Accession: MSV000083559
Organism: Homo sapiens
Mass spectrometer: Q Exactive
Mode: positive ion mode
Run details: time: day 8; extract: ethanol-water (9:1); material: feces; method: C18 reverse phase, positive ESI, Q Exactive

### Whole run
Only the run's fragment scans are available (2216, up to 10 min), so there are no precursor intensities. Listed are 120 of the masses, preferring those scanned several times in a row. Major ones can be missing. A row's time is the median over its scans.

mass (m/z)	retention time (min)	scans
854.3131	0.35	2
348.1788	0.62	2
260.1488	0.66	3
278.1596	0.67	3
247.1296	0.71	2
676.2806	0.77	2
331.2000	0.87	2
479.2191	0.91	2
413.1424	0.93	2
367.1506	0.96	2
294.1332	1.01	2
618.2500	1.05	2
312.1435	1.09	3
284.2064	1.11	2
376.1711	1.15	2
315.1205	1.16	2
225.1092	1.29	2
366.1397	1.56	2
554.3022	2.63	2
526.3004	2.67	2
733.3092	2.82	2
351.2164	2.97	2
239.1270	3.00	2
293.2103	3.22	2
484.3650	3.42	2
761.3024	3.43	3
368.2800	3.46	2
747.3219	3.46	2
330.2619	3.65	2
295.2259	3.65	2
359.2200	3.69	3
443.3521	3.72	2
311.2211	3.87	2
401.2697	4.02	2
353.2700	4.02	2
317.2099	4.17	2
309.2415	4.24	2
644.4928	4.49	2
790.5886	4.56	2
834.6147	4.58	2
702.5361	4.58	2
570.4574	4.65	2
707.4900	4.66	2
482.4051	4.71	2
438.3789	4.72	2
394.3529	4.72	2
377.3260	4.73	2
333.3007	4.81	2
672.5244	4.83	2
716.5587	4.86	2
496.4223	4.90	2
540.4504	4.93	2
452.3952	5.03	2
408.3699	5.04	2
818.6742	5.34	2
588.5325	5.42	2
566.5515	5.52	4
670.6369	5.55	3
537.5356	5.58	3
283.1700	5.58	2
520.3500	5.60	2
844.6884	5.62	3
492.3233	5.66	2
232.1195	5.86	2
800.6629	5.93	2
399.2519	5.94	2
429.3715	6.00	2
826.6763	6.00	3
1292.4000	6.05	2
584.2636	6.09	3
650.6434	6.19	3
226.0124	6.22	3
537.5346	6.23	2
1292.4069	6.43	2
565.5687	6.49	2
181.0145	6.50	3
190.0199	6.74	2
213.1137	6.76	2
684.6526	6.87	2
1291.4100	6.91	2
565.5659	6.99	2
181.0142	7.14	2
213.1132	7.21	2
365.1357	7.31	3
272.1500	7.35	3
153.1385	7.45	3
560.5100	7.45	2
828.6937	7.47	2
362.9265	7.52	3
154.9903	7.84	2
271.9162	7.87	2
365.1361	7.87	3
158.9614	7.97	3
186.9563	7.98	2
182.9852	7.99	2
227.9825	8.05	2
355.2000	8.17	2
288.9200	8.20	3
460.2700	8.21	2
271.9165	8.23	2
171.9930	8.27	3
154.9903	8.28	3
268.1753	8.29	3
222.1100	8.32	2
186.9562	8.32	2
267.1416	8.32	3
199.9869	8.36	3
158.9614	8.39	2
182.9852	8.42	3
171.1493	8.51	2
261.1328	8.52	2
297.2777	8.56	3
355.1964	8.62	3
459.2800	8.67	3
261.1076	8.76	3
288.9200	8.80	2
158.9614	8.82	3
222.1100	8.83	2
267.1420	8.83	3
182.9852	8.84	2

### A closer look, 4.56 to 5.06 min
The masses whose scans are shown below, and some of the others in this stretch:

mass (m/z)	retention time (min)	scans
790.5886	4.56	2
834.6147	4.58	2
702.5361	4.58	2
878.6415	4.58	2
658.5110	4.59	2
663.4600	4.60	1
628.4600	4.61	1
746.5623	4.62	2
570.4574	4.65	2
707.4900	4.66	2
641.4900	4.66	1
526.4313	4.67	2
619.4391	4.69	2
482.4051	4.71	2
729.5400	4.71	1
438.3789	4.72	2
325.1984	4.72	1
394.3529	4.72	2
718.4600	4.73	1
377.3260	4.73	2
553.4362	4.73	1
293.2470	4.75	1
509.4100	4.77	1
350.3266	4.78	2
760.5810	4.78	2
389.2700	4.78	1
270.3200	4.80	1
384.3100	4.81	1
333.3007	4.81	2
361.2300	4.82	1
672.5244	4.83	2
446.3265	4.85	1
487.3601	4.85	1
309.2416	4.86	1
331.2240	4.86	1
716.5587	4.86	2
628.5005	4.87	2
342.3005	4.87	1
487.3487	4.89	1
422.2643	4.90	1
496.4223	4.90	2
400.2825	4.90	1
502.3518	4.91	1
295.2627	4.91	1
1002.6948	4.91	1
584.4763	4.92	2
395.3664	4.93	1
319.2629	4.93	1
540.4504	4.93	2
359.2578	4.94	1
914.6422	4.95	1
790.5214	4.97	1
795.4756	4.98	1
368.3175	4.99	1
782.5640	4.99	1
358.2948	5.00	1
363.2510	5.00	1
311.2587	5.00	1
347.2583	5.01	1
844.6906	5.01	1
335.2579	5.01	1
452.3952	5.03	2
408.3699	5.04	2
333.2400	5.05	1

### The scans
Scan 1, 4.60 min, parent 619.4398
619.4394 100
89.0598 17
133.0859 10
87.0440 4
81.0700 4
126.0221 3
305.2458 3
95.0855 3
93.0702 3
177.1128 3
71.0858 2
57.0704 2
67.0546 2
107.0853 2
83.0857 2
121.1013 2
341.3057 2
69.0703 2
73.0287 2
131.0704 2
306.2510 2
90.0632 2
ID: Ion C31H64NaO10+, likely [M+Na]+ of C31H64O10; structure open. Another ion of the same compound would help confirm this. Confidence 0.82.

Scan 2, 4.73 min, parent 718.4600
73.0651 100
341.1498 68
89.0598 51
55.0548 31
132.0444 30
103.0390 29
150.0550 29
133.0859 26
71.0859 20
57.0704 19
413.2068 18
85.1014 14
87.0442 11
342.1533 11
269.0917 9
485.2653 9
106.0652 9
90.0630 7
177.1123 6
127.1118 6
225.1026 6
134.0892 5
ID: By mass alone: 103.0390 C4H7O3+, 89.0598 C4H9O2+, 71.0859 C5H11+, 57.0704 C4H9+, 55.0548 C4H7+. No confident formula. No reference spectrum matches.

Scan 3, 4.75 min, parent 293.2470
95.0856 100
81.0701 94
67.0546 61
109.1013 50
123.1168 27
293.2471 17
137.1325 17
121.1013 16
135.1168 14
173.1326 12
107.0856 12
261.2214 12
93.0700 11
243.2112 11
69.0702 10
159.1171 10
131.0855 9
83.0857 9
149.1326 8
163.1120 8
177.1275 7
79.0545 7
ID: Losses from the precursor: CH4O to 261.2214. Tentatively the lipid FA 18:3 methyl ester (C19H32O2, [M+H]+). Confidence 0.84.

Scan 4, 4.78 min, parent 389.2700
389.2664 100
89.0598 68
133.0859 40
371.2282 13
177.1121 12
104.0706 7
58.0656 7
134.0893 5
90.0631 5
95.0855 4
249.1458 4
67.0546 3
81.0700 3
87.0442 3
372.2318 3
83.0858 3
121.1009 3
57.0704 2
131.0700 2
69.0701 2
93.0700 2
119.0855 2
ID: Ion formula probably C24H37O4+. This spectrum alone may not be enough to confirm it. Confidence 0.61.

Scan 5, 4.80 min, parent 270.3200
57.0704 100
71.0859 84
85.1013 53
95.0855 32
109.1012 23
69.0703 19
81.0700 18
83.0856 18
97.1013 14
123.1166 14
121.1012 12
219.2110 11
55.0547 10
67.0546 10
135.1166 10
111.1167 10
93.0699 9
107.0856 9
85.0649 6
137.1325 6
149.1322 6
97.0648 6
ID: By mass alone: 69.0703 C5H9+, 67.0546 C5H7+, 57.0704 C4H9+, 55.0547 C4H7+. No confident formula. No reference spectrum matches.

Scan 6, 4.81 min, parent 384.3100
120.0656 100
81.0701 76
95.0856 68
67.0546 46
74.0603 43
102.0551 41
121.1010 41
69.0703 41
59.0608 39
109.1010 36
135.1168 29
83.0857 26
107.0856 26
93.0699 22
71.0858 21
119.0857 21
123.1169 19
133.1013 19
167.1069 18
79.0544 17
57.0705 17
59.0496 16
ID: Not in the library, but it fragments like FA 18:1 amide of homoserine lactone offset by +18.0106 = +H2O. Ion formula C22H42NO4+. The scaffold is a hypothesis.

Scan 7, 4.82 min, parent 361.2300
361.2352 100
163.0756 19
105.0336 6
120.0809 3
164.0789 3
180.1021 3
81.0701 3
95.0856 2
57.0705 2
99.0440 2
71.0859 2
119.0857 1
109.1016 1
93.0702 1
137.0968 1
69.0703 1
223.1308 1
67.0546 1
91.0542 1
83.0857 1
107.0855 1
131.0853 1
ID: By mass alone: 120.0809 C8H10N+, 95.0856 C7H11+, 81.0701 C6H9+, 71.0859 C5H11+, 57.0705 C4H9+. No confident formula. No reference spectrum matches.

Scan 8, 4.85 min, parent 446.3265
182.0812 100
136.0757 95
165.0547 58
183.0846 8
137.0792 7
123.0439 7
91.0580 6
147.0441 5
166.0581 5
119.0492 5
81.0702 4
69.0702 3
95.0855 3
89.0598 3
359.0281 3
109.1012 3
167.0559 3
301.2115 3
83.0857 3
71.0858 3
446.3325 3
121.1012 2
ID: The ion is C27H44NO4+. Confidence 1.00.

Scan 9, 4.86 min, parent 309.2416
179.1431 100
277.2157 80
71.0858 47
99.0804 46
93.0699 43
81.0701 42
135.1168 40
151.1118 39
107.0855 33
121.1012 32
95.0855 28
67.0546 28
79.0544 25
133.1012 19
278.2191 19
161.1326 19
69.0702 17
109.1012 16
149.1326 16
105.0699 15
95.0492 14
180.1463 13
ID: Losses from the precursor: CH4O to 277.2157. Tentatively the lipid FA 18:3;O methyl ester (C19H32O3, [M+H]+). Confidence 0.65.

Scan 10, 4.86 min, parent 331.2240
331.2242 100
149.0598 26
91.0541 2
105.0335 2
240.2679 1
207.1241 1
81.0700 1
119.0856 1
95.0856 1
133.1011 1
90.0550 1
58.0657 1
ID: Comes out with scan 9, and together they fit one molecule, C19H32O3, as [M+H]+ there and [M+Na]+ here. So this ion is probably C19H32NaO3+.

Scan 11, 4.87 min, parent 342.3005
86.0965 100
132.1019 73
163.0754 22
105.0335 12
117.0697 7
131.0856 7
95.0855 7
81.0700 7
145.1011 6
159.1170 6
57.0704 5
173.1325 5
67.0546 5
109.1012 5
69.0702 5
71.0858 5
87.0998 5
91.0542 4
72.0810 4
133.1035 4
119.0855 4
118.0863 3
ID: [M+H]+ of Leu-C14:0 (C20H39NO3); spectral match. CCCCCCCCCCCCCC(=O)NC(CC(C)C)C(=O)O The spectrum does not place double bonds or branches.

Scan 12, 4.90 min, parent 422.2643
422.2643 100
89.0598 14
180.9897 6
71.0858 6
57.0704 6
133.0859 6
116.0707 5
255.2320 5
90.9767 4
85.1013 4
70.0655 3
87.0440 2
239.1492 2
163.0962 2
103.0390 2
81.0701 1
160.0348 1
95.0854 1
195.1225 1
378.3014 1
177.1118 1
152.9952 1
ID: By mass alone: 116.0707 C5H10NO2+, 89.0598 C4H9O2+, 85.1013 C6H13+, 71.0858 C5H11+, 57.0704 C4H9+. Tentative formulas, best first: C20H41NO6P+, score 0.11. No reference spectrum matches.

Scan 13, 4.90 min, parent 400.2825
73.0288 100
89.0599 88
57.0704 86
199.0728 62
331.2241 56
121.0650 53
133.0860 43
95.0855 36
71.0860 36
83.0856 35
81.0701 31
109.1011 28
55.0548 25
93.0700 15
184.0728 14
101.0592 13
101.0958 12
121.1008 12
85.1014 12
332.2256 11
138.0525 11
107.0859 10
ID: By mass alone: 95.0855 C7H11+, 89.0599 C4H9O2+, 73.0288 C3H5O2+, 71.0860 C5H11+, 57.0704 C4H9+. No confident formula. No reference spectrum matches.

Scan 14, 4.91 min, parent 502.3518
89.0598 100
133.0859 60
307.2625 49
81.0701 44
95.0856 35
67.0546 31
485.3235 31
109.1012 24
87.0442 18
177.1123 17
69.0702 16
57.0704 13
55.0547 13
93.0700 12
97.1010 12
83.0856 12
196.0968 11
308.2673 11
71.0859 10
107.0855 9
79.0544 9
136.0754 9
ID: Losses from the precursor: NH3 to 485.3235. Ion formula probably C30H48NO5+. Confidence 0.55.

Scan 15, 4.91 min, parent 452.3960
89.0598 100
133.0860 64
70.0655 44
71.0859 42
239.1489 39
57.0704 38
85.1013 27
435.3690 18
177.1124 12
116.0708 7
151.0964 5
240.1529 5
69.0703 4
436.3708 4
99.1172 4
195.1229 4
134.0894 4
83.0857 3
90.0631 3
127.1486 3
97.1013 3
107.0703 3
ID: The ion is C24H54NO6+. Confidence 1.00.

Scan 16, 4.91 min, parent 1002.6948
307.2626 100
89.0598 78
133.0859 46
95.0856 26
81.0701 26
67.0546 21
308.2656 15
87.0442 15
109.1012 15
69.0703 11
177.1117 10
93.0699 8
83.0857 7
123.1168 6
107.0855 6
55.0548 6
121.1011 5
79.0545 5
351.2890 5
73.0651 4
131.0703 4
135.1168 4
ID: By mass alone: 95.0856 C7H11+, 89.0598 C4H9O2+, 87.0442 C4H7O2+, 81.0701 C6H9+, 67.0546 C5H7+. No confident formula. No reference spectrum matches.

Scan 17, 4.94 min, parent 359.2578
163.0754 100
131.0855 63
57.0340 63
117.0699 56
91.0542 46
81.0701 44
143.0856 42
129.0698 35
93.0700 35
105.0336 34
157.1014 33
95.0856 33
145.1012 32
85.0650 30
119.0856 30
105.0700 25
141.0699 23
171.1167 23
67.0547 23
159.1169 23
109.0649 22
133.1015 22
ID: Tentatively the lipid FA 22:6;O methyl ester (C23H34O3, [M+H]+). Confidence 0.51.

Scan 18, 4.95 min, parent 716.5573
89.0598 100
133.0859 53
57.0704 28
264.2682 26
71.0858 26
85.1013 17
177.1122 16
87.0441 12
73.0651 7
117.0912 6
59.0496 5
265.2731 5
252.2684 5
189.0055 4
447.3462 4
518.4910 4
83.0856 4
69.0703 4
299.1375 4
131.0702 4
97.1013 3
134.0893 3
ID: The ion is C36H78NO12+. Confidence 0.99.

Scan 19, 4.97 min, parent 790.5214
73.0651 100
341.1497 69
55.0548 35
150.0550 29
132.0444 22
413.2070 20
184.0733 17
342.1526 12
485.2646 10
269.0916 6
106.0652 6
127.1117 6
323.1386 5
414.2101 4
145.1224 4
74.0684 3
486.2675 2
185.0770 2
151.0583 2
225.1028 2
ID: By mass alone: 106.0652 C7H8N+, 55.0548 C4H7+. No confident formula. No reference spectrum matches.

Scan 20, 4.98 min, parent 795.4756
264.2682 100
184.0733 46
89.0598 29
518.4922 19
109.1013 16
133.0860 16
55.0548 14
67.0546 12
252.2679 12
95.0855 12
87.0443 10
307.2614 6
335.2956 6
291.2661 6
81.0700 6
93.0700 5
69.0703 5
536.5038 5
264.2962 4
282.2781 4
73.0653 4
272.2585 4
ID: By mass alone: 109.1013 C8H13+, 95.0855 C7H11+, 89.0598 C4H9O2+, 67.0546 C5H7+, 55.0548 C4H7+. No confident formula. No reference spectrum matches.

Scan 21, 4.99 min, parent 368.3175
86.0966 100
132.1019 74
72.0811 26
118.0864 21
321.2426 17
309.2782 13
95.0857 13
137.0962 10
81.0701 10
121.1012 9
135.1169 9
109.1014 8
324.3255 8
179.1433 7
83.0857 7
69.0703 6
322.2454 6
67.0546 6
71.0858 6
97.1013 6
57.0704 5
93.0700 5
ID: Tentatively the lipid FA 16:1 amide of leucine (C22H41NO3, [M+H]+). Confidence 0.64.

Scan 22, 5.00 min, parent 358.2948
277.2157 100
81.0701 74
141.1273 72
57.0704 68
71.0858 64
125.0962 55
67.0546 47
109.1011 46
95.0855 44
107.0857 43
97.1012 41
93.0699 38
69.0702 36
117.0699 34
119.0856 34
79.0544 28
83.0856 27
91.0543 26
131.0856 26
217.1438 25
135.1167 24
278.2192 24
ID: Ion C20H40NO4+, likely [M+NH4]+ of C20H36O4; structure open. Confidence 0.76.

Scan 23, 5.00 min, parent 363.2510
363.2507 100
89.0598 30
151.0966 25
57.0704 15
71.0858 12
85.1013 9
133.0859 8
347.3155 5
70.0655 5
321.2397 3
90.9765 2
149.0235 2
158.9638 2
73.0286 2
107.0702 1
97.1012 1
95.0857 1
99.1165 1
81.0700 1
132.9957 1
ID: Comes out with scan 22, and together they fit one molecule, C20H36O4, as [M+NH4]+ there and [M+Na]+ here. Going by this scan only: By mass alone: 89.0598 C4H9O2+, 85.1013 C6H13+, 71.0858 C5H11+, 70.0655 C4H8N+, 57.0704 C4H9+. No confident formula. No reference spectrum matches.

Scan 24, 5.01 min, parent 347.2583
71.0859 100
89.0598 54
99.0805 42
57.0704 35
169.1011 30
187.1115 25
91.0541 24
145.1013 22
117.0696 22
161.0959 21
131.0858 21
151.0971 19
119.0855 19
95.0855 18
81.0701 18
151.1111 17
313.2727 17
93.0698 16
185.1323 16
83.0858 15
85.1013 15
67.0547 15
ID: The ion is C22H35O3+. Confidence 1.00.

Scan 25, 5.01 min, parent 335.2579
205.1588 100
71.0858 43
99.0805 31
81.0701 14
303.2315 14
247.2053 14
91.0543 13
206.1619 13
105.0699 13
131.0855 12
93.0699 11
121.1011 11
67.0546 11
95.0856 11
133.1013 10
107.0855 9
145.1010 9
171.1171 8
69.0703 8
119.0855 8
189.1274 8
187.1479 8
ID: The ion is C21H35O3+. Confidence 0.99.

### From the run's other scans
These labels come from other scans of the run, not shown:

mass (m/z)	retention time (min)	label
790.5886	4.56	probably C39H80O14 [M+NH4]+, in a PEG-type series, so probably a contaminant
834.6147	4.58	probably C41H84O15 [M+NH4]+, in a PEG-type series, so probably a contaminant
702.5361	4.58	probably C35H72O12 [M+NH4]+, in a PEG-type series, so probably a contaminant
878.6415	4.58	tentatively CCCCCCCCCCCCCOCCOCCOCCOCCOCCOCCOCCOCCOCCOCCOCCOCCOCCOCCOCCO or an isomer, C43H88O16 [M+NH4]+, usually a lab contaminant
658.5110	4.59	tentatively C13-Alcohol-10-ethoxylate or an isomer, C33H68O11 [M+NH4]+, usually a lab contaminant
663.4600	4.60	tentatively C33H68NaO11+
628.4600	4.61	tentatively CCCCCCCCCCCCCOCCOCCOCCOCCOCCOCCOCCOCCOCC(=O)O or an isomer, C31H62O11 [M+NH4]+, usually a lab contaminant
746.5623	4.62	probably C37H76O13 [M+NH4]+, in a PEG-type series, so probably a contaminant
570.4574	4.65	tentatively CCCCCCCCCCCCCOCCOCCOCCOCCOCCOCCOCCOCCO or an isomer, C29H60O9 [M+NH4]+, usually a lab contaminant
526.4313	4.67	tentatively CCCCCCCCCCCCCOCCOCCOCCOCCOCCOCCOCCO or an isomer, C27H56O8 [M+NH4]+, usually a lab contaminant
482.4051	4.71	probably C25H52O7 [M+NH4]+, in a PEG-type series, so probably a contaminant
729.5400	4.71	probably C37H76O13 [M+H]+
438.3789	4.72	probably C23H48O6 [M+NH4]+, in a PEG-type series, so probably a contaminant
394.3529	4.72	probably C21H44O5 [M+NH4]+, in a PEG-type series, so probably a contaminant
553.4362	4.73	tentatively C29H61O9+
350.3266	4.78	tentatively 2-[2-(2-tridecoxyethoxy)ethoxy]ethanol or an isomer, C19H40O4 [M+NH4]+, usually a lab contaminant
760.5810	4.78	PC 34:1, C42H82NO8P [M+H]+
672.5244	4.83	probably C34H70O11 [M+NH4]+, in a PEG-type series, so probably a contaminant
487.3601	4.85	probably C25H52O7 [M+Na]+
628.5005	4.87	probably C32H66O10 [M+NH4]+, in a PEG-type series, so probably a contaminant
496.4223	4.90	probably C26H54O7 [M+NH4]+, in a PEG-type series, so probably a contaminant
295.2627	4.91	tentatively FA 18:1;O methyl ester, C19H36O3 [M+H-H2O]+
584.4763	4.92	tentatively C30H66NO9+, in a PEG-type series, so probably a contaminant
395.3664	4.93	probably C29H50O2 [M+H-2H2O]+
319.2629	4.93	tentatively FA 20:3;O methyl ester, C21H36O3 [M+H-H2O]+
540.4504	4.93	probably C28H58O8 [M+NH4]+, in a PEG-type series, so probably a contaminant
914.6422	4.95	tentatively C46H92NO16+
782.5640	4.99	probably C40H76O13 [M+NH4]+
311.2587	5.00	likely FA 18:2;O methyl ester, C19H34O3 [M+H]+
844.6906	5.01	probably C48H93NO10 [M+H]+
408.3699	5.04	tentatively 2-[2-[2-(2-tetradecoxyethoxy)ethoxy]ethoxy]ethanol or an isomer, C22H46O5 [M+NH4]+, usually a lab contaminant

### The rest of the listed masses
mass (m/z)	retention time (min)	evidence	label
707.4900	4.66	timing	probably [M+Na]+ of the molecule that gives 702.5361 (C35H72O12), in a PEG-type series, so probably a contaminant
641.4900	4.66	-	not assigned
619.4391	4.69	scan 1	probably C31H64O10 [M+Na]+
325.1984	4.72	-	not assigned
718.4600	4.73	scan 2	not assigned
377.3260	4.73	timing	probably [M+H]+ of the molecule that gives 394.3529 (C21H44O5), in a PEG-type series, so probably a contaminant
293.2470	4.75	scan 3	tentatively FA 18:3 methyl ester, C19H32O2 [M+H]+
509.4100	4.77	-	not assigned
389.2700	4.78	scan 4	tentatively C24H37O4+
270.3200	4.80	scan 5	not assigned
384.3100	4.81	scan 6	C22H42NO4+
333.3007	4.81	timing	probably [M+H]+ of the molecule that gives 350.3266 (tentatively 2-[2-(2-tridecoxyethoxy)ethoxy]ethanol or an isomer), usually a lab contaminant
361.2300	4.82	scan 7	not assigned
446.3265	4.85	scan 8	C27H44NO4+
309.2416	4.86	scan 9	tentatively FA 18:3;O methyl ester, C19H32O3 [M+H]+
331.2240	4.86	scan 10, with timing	probably [M+Na]+ of the molecule that gives 309.2416 (tentatively FA 18:3;O methyl ester)
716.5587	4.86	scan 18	C36H78NO12+
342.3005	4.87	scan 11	putatively Leu-C14:0 or an isomer, C20H39NO3 [M+H]+
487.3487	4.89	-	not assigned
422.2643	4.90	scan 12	not assigned
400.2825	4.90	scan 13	not assigned
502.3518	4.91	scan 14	tentatively C30H48NO5+
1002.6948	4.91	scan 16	not assigned
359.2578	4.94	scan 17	tentatively FA 22:6;O methyl ester, C23H34O3 [M+H]+
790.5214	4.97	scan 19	not assigned
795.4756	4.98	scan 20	not assigned
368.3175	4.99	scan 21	tentatively FA 16:1 amide of leucine, C22H41NO3 [M+H]+
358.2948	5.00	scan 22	probably C20H36O4 [M+NH4]+
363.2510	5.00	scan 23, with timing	probably [M+Na]+ of the molecule that gives 358.2948 (C20H36O4)
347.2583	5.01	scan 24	C22H35O3+
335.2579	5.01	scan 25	C21H35O3+
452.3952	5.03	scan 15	C24H54NO6+, in a PEG-type series, so probably a contaminant
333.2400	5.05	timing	probably [M+Na]+ of the molecule that gives 311.2587 (likely FA 18:2;O methyl ester)

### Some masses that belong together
- At 4.58 min, 2 masses probably come from one molecule, C35H72O12, in a PEG-type series, so probably a contaminant: 702.5361 [M+NH4]+ and 707.4900 [M+Na]+.
- At 4.72 min, 2 masses probably come from one molecule, C21H44O5, in a PEG-type series, so probably a contaminant: 394.3529 [M+NH4]+ and 377.3260 [M+H]+.
- At 4.78 min, 2 masses probably come from one molecule, tentatively 2-[2-(2-tridecoxyethoxy)ethoxy]ethanol or an isomer (C19H40O4), usually a lab contaminant: 350.3266 [M+NH4]+ and 333.3007 [M+H]+.
- At 4.86 min, 2 masses probably come from one molecule, tentatively FA 18:3;O methyl ester (C19H32O3): 309.2416 [M+H]+ and 331.2240 [M+Na]+.
- At 5.00 min, 2 masses probably come from one molecule, C20H36O4: 358.2948 [M+NH4]+ and 363.2510 [M+Na]+.
- At 5.00 min, 2 masses probably come from one molecule, likely FA 18:2;O methyl ester (C19H34O3): 311.2587 [M+H]+ and 333.2400 [M+Na]+.